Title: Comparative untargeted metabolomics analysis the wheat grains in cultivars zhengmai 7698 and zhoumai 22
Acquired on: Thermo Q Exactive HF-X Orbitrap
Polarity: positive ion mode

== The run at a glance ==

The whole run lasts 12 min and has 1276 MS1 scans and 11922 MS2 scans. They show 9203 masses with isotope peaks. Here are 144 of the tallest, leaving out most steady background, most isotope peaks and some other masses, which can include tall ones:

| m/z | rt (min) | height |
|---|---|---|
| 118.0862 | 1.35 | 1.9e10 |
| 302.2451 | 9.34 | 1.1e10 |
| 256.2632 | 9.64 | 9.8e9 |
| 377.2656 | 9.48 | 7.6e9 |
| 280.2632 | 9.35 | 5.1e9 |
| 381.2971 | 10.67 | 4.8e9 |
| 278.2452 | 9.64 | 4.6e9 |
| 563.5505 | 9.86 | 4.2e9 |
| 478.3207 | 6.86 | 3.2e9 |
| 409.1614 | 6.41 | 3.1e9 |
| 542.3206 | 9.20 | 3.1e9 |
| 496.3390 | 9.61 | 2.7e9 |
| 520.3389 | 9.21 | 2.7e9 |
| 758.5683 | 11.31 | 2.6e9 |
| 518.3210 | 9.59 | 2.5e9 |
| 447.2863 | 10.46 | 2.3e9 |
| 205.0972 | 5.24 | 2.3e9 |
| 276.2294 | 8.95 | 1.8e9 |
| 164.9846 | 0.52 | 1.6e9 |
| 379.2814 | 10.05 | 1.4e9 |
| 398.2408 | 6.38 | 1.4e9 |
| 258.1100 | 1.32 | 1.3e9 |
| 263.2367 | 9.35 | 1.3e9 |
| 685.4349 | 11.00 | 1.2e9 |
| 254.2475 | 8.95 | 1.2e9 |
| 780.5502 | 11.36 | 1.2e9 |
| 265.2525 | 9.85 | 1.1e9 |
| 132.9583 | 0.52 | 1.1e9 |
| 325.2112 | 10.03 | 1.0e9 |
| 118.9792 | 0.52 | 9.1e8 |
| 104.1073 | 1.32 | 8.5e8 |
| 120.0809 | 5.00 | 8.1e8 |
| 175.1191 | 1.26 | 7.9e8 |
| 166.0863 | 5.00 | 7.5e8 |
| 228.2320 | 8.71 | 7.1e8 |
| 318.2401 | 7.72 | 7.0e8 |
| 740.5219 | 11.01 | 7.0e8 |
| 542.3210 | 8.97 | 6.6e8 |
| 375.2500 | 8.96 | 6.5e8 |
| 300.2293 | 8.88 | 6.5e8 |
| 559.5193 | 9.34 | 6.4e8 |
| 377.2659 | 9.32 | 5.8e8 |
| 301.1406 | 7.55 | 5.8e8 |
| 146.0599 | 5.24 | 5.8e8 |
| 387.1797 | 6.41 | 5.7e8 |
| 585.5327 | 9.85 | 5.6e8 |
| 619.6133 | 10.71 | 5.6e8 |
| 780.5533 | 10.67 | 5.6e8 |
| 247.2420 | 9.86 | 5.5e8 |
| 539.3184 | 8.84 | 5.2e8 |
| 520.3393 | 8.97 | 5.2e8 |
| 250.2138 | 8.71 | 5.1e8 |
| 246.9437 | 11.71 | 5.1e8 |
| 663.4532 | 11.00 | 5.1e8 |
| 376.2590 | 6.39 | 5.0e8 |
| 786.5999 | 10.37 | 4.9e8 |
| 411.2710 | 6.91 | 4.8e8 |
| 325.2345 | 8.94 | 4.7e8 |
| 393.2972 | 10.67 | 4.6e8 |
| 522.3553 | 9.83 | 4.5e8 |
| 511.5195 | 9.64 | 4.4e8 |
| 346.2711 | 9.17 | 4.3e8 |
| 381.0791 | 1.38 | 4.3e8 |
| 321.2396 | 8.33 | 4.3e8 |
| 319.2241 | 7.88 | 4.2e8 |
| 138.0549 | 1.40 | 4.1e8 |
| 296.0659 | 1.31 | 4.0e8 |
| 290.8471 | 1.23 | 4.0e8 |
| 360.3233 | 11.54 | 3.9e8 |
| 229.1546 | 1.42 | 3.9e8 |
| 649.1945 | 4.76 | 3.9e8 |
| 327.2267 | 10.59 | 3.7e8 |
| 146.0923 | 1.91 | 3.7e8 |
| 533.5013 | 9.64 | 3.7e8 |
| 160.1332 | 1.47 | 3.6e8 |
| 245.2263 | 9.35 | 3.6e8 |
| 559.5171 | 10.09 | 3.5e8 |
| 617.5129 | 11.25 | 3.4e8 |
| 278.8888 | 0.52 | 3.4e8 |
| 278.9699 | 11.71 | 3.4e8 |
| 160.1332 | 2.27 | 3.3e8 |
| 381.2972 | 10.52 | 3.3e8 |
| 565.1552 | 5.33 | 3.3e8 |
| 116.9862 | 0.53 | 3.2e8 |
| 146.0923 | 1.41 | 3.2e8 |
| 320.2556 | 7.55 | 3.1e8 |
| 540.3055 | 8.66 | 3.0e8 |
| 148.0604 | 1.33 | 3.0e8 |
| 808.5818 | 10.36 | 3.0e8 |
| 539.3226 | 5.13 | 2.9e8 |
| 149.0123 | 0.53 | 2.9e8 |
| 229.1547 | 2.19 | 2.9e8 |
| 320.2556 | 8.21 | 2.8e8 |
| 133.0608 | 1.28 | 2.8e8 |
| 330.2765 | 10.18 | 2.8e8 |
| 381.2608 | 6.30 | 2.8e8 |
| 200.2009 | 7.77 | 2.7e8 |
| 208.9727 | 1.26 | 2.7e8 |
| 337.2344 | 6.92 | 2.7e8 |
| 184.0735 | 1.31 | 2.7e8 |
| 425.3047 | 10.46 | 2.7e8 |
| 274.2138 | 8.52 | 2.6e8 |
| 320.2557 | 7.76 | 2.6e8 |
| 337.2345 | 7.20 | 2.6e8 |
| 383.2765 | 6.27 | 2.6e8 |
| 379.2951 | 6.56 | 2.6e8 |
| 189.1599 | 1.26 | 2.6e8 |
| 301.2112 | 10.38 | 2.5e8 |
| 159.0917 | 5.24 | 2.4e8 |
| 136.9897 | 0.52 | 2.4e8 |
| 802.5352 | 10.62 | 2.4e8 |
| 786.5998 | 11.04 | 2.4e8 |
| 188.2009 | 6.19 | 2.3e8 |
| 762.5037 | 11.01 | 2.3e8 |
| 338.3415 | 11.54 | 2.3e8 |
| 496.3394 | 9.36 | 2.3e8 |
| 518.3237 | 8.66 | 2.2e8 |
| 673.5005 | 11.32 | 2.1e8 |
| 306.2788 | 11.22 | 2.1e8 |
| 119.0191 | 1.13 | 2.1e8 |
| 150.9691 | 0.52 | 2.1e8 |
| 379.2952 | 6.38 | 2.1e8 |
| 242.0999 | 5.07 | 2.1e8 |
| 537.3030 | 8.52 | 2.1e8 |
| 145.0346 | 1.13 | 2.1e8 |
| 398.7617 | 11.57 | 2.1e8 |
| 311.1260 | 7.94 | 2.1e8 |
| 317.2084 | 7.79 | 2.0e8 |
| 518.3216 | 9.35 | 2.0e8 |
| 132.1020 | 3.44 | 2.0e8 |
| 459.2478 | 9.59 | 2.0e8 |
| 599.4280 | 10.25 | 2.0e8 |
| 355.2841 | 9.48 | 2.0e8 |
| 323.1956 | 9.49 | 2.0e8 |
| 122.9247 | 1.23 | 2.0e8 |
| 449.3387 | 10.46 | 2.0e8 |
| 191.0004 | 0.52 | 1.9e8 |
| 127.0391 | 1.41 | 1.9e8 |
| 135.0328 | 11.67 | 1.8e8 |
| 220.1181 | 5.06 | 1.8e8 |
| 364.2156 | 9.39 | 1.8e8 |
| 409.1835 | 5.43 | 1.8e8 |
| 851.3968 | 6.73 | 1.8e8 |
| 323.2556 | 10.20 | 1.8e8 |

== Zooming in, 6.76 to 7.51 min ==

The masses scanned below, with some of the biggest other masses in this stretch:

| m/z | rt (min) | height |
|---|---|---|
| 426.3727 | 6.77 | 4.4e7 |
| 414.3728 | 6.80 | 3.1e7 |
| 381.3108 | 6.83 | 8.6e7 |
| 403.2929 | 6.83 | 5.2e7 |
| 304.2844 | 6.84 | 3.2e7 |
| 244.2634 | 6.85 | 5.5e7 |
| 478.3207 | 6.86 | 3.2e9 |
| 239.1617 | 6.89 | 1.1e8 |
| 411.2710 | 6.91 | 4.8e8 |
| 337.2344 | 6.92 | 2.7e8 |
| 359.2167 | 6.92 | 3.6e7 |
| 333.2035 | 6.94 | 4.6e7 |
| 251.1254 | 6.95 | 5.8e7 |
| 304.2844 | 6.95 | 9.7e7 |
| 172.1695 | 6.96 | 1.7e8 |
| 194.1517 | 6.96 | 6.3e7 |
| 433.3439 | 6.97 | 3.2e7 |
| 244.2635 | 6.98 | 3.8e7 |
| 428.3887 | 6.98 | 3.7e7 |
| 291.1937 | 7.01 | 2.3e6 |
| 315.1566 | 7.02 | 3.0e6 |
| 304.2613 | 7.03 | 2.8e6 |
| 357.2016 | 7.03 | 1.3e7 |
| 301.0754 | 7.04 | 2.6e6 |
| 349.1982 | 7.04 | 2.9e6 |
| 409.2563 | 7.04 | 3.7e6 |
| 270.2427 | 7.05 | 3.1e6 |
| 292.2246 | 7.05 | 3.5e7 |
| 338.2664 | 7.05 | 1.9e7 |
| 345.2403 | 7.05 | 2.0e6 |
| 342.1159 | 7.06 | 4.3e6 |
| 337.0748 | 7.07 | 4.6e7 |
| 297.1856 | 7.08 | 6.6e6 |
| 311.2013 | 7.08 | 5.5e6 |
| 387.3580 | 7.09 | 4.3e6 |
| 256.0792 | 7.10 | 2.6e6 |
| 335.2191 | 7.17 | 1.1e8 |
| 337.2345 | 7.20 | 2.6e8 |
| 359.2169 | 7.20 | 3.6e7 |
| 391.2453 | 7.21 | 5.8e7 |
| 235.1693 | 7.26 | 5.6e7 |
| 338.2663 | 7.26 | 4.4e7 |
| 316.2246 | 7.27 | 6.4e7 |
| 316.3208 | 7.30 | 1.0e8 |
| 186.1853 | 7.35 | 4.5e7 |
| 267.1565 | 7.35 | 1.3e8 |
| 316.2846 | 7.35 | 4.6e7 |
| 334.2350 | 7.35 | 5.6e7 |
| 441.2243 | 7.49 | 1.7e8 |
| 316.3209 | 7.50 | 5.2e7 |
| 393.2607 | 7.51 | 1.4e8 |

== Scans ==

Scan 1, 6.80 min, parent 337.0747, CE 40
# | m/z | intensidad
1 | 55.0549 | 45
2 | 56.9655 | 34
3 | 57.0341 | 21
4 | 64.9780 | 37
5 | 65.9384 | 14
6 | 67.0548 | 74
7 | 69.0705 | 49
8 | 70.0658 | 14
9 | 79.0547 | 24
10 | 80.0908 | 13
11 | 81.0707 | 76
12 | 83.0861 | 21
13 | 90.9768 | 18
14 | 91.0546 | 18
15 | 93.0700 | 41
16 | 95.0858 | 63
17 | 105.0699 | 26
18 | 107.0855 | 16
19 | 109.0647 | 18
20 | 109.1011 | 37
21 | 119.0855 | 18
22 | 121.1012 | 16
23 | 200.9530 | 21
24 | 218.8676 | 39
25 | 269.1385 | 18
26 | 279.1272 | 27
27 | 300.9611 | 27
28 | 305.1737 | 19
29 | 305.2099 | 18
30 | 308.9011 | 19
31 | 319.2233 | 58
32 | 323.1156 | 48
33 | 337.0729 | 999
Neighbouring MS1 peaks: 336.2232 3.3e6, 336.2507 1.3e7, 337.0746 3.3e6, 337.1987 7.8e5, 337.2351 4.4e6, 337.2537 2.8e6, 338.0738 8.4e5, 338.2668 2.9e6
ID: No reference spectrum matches. No formula scored well. Low-mass fragments fit 121.1012 C9H13+, 119.0855 C9H11+, 109.1011 C8H13+, 107.0855 C8H11+, 105.0699 C8H9+, 95.0858 C7H11+, 93.0700 C7H9+, 91.0546 C7H7+, 83.0861 C6H11+, 81.0707 C6H9+, 79.0547 C6H7+, 70.0658 C4H8N+, 69.0705 C5H9+, 67.0548 C5H7+, 57.0341 C3H5O+, 55.0549 C4H7+. Often a marker: 91.0546 (benzyl or tropylium), 70.0658 (proline immonium); isomers are possible. The spectrum may be mixed.

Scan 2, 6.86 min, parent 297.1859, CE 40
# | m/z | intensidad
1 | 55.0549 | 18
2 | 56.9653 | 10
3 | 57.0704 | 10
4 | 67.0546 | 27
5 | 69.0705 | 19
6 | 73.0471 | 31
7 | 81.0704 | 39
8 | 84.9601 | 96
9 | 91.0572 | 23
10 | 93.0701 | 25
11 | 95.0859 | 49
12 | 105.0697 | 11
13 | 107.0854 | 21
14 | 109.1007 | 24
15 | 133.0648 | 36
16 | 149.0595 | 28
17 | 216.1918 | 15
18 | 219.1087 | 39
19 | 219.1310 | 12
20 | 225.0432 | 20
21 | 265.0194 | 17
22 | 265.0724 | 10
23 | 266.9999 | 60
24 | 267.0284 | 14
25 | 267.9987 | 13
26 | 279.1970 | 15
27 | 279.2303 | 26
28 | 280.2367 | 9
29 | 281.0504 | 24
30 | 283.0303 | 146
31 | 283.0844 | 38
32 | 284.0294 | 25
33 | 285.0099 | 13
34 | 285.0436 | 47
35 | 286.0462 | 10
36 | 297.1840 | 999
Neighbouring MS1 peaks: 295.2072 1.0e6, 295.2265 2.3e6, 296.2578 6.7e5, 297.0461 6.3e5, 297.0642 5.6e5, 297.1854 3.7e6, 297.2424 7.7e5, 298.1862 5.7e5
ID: Reads as magnesium adduct ion (MgC14H29N2OS+). A better scan would help confirm this. Estimated probability 0.91.

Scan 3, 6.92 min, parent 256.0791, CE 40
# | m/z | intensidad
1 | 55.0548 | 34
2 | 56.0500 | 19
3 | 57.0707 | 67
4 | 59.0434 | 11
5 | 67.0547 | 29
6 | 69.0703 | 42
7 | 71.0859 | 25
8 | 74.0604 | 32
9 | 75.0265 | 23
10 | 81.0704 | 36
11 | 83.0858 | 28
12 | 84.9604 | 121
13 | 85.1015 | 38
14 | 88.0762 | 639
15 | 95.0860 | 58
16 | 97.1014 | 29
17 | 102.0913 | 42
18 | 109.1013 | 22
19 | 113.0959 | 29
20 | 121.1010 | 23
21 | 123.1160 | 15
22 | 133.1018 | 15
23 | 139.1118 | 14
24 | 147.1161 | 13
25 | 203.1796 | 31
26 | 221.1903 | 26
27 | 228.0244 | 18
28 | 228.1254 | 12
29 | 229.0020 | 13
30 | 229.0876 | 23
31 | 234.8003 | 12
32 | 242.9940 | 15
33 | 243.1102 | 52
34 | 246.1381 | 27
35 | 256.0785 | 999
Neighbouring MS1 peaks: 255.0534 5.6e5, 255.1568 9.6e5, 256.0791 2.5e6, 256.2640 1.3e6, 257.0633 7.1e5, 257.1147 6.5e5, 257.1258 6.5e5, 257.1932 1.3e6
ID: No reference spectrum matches. Ranked ion formulas (unconfirmed): C15H14NOS+, score 0.74; C9H15NNaO6+, score 0.17. Top candidate: [M+H]+ of C15H13NOS. If C15H14NOS+: fragments: 81.0704 C6H9+, 74.0604 C3H8NO+, 69.0703 C5H9+, 67.0547 C5H7+, 55.0548 C4H7+.

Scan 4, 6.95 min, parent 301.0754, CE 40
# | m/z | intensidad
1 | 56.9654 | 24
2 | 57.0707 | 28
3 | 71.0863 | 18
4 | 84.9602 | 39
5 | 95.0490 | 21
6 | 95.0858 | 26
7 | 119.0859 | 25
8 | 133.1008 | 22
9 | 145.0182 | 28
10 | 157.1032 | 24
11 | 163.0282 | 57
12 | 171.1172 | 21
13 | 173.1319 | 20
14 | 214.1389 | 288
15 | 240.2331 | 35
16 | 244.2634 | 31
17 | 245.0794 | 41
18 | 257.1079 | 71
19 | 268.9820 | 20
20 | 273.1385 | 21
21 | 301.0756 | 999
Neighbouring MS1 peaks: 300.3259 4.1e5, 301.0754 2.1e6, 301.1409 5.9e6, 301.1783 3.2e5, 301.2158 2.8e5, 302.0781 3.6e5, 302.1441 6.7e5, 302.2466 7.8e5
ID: Tentative composition C18H15NaOP+. This ion alone may not settle the call. The spectrum may be mixed.

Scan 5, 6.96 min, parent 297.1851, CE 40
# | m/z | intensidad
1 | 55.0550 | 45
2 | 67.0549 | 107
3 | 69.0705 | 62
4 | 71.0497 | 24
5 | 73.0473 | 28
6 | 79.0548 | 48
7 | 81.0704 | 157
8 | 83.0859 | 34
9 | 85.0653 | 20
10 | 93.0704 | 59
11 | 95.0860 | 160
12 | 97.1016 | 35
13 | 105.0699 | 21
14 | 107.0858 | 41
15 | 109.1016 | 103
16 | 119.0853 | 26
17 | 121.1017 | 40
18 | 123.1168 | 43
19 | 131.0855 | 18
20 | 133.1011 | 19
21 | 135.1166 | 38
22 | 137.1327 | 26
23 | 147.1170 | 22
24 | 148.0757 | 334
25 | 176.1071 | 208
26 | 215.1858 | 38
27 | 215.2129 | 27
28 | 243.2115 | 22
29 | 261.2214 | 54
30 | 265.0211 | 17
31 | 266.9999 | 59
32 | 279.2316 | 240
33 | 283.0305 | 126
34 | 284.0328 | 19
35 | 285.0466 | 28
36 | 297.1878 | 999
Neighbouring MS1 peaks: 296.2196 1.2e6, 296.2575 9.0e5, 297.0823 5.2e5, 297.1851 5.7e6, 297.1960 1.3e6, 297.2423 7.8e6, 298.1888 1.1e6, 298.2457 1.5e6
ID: Reads as magnesium adduct ion (MgC14H29N2OS+). A better scan would help confirm this. Estimated probability 0.93. The spectrum may be mixed.

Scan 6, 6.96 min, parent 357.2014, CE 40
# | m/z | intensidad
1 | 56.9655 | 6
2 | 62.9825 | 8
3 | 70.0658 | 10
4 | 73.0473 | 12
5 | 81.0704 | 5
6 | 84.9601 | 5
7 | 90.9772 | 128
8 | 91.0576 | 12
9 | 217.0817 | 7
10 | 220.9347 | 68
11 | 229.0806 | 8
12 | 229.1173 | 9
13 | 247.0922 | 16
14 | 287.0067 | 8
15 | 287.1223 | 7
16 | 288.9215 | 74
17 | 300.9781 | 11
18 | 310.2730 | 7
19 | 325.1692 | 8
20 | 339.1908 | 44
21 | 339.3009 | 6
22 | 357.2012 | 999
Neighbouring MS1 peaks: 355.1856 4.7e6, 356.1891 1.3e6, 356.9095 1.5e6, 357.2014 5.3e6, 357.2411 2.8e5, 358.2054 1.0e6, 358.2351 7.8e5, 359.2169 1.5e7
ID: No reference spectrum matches. No formula scored well. Precursor loses H2O to 339.1908. Low-mass fragments fit 70.0658 C4H8N+.

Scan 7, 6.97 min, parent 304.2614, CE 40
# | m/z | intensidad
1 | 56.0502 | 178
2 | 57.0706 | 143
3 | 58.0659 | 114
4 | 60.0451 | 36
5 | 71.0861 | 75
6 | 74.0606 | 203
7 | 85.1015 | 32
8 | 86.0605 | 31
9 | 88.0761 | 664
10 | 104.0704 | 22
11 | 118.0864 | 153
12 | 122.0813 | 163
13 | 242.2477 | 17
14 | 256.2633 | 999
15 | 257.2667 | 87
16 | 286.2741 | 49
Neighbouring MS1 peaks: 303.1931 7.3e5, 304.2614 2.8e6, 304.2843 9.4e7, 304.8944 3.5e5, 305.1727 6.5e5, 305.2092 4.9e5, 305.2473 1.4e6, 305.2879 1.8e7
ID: Composition C18H35NNaO+; not identified further. Estimated probability 0.96. Likely class: Fatty Acyls. This ion alone may not settle the call.
Peak formulas, by exact mass: 256.2633 = C16H34NO+; 88.0761 = C4H10NO+; 74.0606 = C3H8NO+; 71.0861 = C5H11+; 58.0659 = C3H8N+; 57.0706 = C4H9+; 56.0502 = C3H6N+

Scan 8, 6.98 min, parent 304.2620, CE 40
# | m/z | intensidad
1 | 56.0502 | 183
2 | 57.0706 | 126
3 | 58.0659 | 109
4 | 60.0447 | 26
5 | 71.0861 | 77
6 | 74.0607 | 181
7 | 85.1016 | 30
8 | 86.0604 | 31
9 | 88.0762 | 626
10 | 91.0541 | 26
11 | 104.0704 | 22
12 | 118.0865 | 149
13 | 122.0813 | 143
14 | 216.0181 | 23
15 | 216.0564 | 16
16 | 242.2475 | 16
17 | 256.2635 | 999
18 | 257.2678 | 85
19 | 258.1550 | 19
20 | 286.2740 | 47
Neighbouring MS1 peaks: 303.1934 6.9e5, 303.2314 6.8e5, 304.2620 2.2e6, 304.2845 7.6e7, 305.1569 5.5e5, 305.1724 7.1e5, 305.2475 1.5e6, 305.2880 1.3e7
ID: Composition C18H35NNaO+; not identified further. Estimated probability 0.96. Likely class: Fatty Acyls. This ion alone may not settle the call.
Peak formulas, by exact mass: 256.2635 = C16H34NO+; 88.0762 = C4H10NO+; 74.0607 = C3H8NO+; 71.0861 = C5H11+; 58.0659 = C3H8N+; 57.0706 = C4H9+; 56.0502 = C3H6N+

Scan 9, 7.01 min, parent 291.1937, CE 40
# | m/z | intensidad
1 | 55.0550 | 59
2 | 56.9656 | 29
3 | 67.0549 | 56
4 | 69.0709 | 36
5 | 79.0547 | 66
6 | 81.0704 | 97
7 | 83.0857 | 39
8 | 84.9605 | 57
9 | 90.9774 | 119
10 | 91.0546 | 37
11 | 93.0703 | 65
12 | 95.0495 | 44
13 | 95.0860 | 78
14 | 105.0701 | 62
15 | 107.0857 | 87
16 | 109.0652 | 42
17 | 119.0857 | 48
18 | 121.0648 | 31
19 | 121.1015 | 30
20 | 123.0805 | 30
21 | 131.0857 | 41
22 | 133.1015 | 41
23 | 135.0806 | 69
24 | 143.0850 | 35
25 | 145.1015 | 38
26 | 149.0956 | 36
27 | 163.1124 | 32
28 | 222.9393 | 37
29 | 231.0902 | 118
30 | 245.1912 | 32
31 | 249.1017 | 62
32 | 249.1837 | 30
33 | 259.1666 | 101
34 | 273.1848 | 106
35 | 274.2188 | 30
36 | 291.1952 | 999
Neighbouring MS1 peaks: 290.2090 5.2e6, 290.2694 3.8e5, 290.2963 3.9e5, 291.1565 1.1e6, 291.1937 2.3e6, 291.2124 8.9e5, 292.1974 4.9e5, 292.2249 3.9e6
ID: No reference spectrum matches. No formula scored well. Precursor loses H2O to 273.1848. Low-mass fragments fit 135.0806 C9H11O+, 131.0857 C10H11+, 121.1015 C9H13+, 121.0648 C8H9O+, 119.0857 C9H11+, 109.0652 C7H9O+, 107.0857 C8H11+, 105.0701 C8H9+, 95.0860 C7H11+, 95.0495 C6H7O+, 93.0703 C7H9+, 91.0546 C7H7+, 83.0857 C6H11+, 81.0704 C6H9+, 79.0547 C6H7+, 67.0549 C5H7+, 55.0550 C4H7+. Often a marker: 91.0546 (benzyl or tropylium); isomers are possible. The spectrum may be mixed.

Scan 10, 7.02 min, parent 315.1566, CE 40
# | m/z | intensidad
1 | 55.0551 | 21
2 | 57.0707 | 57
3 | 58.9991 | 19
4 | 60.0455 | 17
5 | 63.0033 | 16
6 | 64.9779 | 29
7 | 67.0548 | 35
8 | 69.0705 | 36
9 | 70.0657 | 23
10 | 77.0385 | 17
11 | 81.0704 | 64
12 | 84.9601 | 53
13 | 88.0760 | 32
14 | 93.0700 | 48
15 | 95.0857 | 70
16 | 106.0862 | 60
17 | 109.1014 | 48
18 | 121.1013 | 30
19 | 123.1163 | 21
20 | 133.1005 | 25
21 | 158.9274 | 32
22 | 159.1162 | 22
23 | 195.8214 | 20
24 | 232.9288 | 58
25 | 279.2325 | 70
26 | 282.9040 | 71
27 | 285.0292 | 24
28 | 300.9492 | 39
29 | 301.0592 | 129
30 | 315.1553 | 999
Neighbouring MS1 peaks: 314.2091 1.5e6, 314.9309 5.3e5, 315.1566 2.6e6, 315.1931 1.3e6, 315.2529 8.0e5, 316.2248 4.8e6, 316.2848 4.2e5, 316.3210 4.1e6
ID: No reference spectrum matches. No formula scored well. Low-mass fragments fit 121.1013 C9H13+, 109.1014 C8H13+, 106.0862 C4H12NO2+, 95.0857 C7H11+, 93.0700 C7H9+, 88.0760 C4H10NO+, 81.0704 C6H9+, 77.0385 C6H5+, 70.0657 C4H8N+, 69.0705 C5H9+, 67.0548 C5H7+, 57.0707 C4H9+, 55.0551 C4H7+. Often a marker: 70.0657 (proline immonium); isomers are possible. The spectrum may be mixed.

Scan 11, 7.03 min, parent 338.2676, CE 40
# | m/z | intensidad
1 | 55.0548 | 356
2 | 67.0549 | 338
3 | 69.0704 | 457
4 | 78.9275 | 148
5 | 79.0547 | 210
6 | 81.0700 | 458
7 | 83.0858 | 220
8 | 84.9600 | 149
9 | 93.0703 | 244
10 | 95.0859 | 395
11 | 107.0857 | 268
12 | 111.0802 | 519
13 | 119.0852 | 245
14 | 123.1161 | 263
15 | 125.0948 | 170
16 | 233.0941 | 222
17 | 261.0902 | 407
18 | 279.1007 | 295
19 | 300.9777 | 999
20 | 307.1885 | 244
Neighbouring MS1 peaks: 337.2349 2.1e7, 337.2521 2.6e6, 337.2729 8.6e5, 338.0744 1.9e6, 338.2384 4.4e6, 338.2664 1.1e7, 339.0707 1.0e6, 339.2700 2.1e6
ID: Tentative composition C20H36NO3+. Estimated probability 0.79.
Peak formulas, by exact mass: 119.0852 = C9H11+; 111.0802 = C7H11O+; 107.0857 = C8H11+; 95.0859 = C7H11+; 93.0703 = C7H9+; 83.0858 = C6H11+; 81.0700 = C6H9+; 79.0547 = C6H7+; 69.0704 = C5H9+; 67.0549 = C5H7+; 55.0548 = C4H7+

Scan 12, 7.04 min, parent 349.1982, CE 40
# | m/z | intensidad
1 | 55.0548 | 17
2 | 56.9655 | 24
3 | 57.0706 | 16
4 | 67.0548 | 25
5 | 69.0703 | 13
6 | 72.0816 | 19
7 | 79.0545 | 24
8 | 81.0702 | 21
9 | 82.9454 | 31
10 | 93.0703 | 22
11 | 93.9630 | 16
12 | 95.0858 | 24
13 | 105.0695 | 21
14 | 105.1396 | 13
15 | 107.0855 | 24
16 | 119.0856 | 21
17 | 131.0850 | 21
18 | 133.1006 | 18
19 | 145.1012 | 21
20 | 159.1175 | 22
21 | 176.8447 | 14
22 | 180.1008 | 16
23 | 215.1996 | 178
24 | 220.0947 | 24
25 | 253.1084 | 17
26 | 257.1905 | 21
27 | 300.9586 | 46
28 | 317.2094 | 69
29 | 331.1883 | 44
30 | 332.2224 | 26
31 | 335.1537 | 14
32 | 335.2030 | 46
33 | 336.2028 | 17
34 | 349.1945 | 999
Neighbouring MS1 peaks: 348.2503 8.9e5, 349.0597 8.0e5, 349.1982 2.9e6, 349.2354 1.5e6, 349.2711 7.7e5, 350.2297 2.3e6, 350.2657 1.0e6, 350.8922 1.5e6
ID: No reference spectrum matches. No formula scored well. Low-mass fragments fit 159.1175 C12H15+, 145.1012 C11H13+, 119.0856 C9H11+, 107.0855 C8H11+, 105.0695 C8H9+, 95.0858 C7H11+, 93.0703 C7H9+, 81.0702 C6H9+, 79.0545 C6H7+, 72.0816 C4H10N+, 69.0703 C5H9+, 67.0548 C5H7+, 57.0706 C4H9+, 55.0548 C4H7+. The spectrum may be mixed.

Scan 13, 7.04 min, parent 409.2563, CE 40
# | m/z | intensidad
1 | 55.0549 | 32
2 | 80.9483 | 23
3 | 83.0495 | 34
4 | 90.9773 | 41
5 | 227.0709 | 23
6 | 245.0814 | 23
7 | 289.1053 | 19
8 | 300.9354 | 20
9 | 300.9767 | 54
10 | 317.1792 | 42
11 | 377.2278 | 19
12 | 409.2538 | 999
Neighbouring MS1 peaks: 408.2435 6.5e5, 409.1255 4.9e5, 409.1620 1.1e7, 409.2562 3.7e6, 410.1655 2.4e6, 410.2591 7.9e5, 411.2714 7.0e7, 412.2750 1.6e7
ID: Tentative composition C21H38NaO6+. This ion alone may not settle the call. The spectrum may be mixed.

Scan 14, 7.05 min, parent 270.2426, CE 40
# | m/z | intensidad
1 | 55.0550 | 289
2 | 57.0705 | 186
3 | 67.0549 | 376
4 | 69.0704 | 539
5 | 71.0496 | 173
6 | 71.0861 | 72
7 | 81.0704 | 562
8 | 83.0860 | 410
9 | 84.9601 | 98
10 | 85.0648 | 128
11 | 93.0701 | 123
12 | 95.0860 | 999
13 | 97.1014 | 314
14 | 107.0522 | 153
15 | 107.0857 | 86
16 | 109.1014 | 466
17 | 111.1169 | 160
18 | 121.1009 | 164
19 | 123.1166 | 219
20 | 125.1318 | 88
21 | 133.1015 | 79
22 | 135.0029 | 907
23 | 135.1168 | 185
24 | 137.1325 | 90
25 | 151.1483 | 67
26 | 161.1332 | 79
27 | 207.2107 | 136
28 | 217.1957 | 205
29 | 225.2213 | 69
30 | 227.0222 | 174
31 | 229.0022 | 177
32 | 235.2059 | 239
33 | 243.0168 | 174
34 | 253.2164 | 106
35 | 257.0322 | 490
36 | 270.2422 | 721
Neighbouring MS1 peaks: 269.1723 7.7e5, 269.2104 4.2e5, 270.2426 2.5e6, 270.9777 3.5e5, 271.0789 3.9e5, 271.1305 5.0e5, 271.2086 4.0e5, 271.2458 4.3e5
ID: Composition C16H32NO2+; not identified further. Estimated probability 0.98.
Peak formulas, by exact mass: 270.2422 = C16H32NO2+ (precursor); 253.2164 = C16H29O2+; 235.2059 = C16H27O+; 225.2213 = C15H29O+; 217.1957 = C16H25+; 207.2107 = C15H27+; 151.1483 = C11H19+; 137.1325 = C10H17+; 135.1168 = C10H15+; 133.1015 = C10H13+; 123.1166 = C9H15+; 121.1009 = C9H13+; 111.1169 = C8H15+; 109.1014 = C8H13+; 107.0857 = C8H11+; 97.1014 = C7H13+; 95.0860 = C7H11+; 93.0701 = C7H9+; 85.0648 = C5H9O+; 83.0860 = C6H11+; 81.0704 = C6H9+; 71.0861 = C5H11+; 71.0496 = C4H7O+; 69.0704 = C5H9+; 67.0549 = C5H7+; 57.0705 = C4H9+; 55.0550 = C4H7+

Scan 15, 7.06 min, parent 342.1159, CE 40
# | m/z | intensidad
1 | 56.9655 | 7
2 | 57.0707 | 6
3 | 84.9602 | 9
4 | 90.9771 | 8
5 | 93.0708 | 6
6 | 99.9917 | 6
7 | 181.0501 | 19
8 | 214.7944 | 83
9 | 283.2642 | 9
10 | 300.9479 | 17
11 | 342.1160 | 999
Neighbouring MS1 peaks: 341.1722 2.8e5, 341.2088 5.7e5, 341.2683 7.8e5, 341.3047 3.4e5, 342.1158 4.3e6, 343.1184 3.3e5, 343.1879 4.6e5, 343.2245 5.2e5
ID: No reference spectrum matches. No formula scored well. Low-mass fragments fit 93.0708 C7H9+, 57.0707 C4H9+.

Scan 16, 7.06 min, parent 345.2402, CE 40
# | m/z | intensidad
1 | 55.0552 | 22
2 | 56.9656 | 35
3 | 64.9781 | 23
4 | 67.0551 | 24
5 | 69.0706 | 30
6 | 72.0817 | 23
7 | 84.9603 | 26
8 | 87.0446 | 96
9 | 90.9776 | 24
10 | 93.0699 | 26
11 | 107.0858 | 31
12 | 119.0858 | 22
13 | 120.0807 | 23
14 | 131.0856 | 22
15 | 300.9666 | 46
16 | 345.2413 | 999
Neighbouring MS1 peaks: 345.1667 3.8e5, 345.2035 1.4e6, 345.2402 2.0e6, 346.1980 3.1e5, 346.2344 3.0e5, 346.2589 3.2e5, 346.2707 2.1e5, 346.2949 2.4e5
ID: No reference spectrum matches. No formula scored well. Low-mass fragments fit 131.0856 C10H11+, 120.0807 C8H10N+, 119.0858 C9H11+, 107.0858 C8H11+, 93.0699 C7H9+, 87.0446 C4H7O2+, 72.0817 C4H10N+, 69.0706 C5H9+. Often a marker: 120.0807 (phenylalanine immonium); isomers are possible.

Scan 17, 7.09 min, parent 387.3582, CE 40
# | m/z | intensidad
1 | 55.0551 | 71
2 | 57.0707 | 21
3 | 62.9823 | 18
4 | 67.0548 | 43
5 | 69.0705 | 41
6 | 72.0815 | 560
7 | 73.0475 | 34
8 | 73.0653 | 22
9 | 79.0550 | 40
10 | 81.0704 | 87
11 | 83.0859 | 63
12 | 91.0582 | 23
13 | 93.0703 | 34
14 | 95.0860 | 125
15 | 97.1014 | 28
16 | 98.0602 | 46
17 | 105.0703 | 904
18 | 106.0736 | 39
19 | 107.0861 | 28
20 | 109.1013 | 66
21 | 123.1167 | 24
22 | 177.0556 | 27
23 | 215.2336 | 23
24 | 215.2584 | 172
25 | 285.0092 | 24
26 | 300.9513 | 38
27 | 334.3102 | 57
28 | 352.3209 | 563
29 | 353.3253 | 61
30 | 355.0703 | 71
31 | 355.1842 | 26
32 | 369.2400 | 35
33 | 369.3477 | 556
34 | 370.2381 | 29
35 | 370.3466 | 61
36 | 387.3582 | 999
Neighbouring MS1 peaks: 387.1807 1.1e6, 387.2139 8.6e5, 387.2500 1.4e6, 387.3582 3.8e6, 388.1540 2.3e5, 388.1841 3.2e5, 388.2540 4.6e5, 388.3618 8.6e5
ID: Ion C22H47N2O3+, likely [M+H]+ of C22H46N2O3; structure open. Estimated probability 0.91.
Peak formulas, by exact mass: 387.3582 = C22H47N2O3+ (precursor); 369.3477 = C22H45N2O2+; 352.3209 = C22H42NO2+; 334.3102 = C22H40NO+; 109.1013 = C8H13+; 105.0703 = C8H9+; 98.0602 = C5H8NO+; 95.0860 = C7H11+; 83.0859 = C6H11+; 81.0704 = C6H9+; 79.0550 = C6H7+; 72.0815 = C4H10N+; 69.0705 = C5H9+; 67.0548 = C5H7+; 55.0551 = C4H7+

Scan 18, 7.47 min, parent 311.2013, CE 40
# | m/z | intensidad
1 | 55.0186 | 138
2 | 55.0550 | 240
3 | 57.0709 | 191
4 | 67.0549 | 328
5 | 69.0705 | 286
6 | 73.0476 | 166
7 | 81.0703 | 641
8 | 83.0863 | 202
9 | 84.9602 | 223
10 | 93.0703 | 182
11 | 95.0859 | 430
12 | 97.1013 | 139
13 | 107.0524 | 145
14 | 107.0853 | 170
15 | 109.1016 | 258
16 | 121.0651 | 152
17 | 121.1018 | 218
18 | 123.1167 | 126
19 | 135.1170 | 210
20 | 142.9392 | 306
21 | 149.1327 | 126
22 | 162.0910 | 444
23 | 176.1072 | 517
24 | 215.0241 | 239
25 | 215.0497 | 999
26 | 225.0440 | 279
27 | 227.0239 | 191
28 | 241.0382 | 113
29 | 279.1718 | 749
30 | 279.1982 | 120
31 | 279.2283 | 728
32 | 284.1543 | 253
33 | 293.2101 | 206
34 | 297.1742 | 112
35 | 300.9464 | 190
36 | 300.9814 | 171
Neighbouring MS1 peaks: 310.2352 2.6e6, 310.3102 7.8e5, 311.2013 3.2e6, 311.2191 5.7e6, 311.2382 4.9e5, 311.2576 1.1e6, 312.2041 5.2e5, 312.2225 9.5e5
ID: Tentative composition C21H27O2+. This spectrum alone may not be enough to confirm it. The spectrum may be mixed.

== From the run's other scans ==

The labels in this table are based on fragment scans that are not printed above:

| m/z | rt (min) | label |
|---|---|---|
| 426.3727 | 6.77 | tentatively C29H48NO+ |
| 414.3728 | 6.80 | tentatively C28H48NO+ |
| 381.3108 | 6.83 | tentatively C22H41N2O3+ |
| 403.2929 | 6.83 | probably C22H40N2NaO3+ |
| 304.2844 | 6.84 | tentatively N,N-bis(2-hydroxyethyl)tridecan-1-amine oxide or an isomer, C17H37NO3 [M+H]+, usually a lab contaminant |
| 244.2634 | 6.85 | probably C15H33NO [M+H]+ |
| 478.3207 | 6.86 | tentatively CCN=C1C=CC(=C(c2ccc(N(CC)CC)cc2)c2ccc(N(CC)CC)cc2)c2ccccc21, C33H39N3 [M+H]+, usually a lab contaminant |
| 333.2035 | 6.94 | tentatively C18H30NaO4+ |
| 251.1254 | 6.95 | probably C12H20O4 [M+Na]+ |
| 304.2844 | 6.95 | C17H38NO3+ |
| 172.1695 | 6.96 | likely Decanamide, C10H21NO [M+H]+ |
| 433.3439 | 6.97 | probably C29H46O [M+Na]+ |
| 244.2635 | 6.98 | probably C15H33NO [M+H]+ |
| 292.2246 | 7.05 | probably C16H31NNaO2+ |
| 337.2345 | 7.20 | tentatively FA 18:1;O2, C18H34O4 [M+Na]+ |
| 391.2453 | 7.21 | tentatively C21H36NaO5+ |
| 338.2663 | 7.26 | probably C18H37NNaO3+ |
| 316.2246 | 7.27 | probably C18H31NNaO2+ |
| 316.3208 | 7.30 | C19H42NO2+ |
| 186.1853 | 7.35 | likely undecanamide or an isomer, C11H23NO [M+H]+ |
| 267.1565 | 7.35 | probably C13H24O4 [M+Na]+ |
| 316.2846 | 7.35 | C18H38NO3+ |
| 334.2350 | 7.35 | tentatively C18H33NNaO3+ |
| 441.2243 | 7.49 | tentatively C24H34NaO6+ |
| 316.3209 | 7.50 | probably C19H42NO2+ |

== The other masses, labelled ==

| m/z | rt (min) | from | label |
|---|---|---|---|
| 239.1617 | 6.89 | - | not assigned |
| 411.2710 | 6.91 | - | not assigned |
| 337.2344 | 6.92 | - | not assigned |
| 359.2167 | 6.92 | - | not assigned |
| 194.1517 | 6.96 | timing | probably [M+Na]+ of the molecule that gives 172.1695 (likely Decanamide) |
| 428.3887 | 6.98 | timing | probably [M+NH4]+ of the molecule that gives 433.3439 (C29H46O) |
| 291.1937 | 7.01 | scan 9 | not assigned |
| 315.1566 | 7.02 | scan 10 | not assigned |
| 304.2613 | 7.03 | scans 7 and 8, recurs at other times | probably C18H35NNaO+ (perhaps background, or a peak's tail) |
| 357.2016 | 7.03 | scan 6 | not assigned |
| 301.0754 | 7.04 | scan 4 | tentatively C18H15NaOP+ (the spectrum may be mixed) |
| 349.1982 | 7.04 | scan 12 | not assigned |
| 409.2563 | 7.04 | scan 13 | tentatively C21H38NaO6+ (the spectrum may be mixed) |
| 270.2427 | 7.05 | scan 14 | C16H32NO2+ |
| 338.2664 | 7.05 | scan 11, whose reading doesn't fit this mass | not assigned |
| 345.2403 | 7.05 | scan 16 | not assigned |
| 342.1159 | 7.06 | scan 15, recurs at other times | not assigned (perhaps background, or a peak's tail) |
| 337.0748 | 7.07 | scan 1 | not assigned |
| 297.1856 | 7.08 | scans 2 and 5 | probably a magnesium adduct ion |
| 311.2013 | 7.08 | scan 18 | tentatively C21H27O2+ (the spectrum may be mixed) |
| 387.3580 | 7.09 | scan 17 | probably C22H46N2O3 [M+H]+ |
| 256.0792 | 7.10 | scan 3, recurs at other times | not assigned (perhaps background, or a peak's tail) |
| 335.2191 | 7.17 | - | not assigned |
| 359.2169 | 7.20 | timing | probably [M+2Na-H]+ of the molecule that gives 337.2345 (tentatively FA 18:1;O2) |
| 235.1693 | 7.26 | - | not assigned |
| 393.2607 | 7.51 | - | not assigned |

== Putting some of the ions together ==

- At 6.96 min, 2 masses probably come from one molecule, likely Decanamide (C10H21NO): 172.1695 [M+H]+ and 194.1517 [M+Na]+.
- At 6.97 min, 2 masses probably come from one molecule, C29H46O: 433.3439 [M+Na]+ and 428.3887 [M+NH4]+.
- At 7.20 min, 2 masses probably come from one molecule, tentatively FA 18:1;O2 (C18H34O4): 337.2345 [M+Na]+ and 359.2169 [M+2Na-H]+.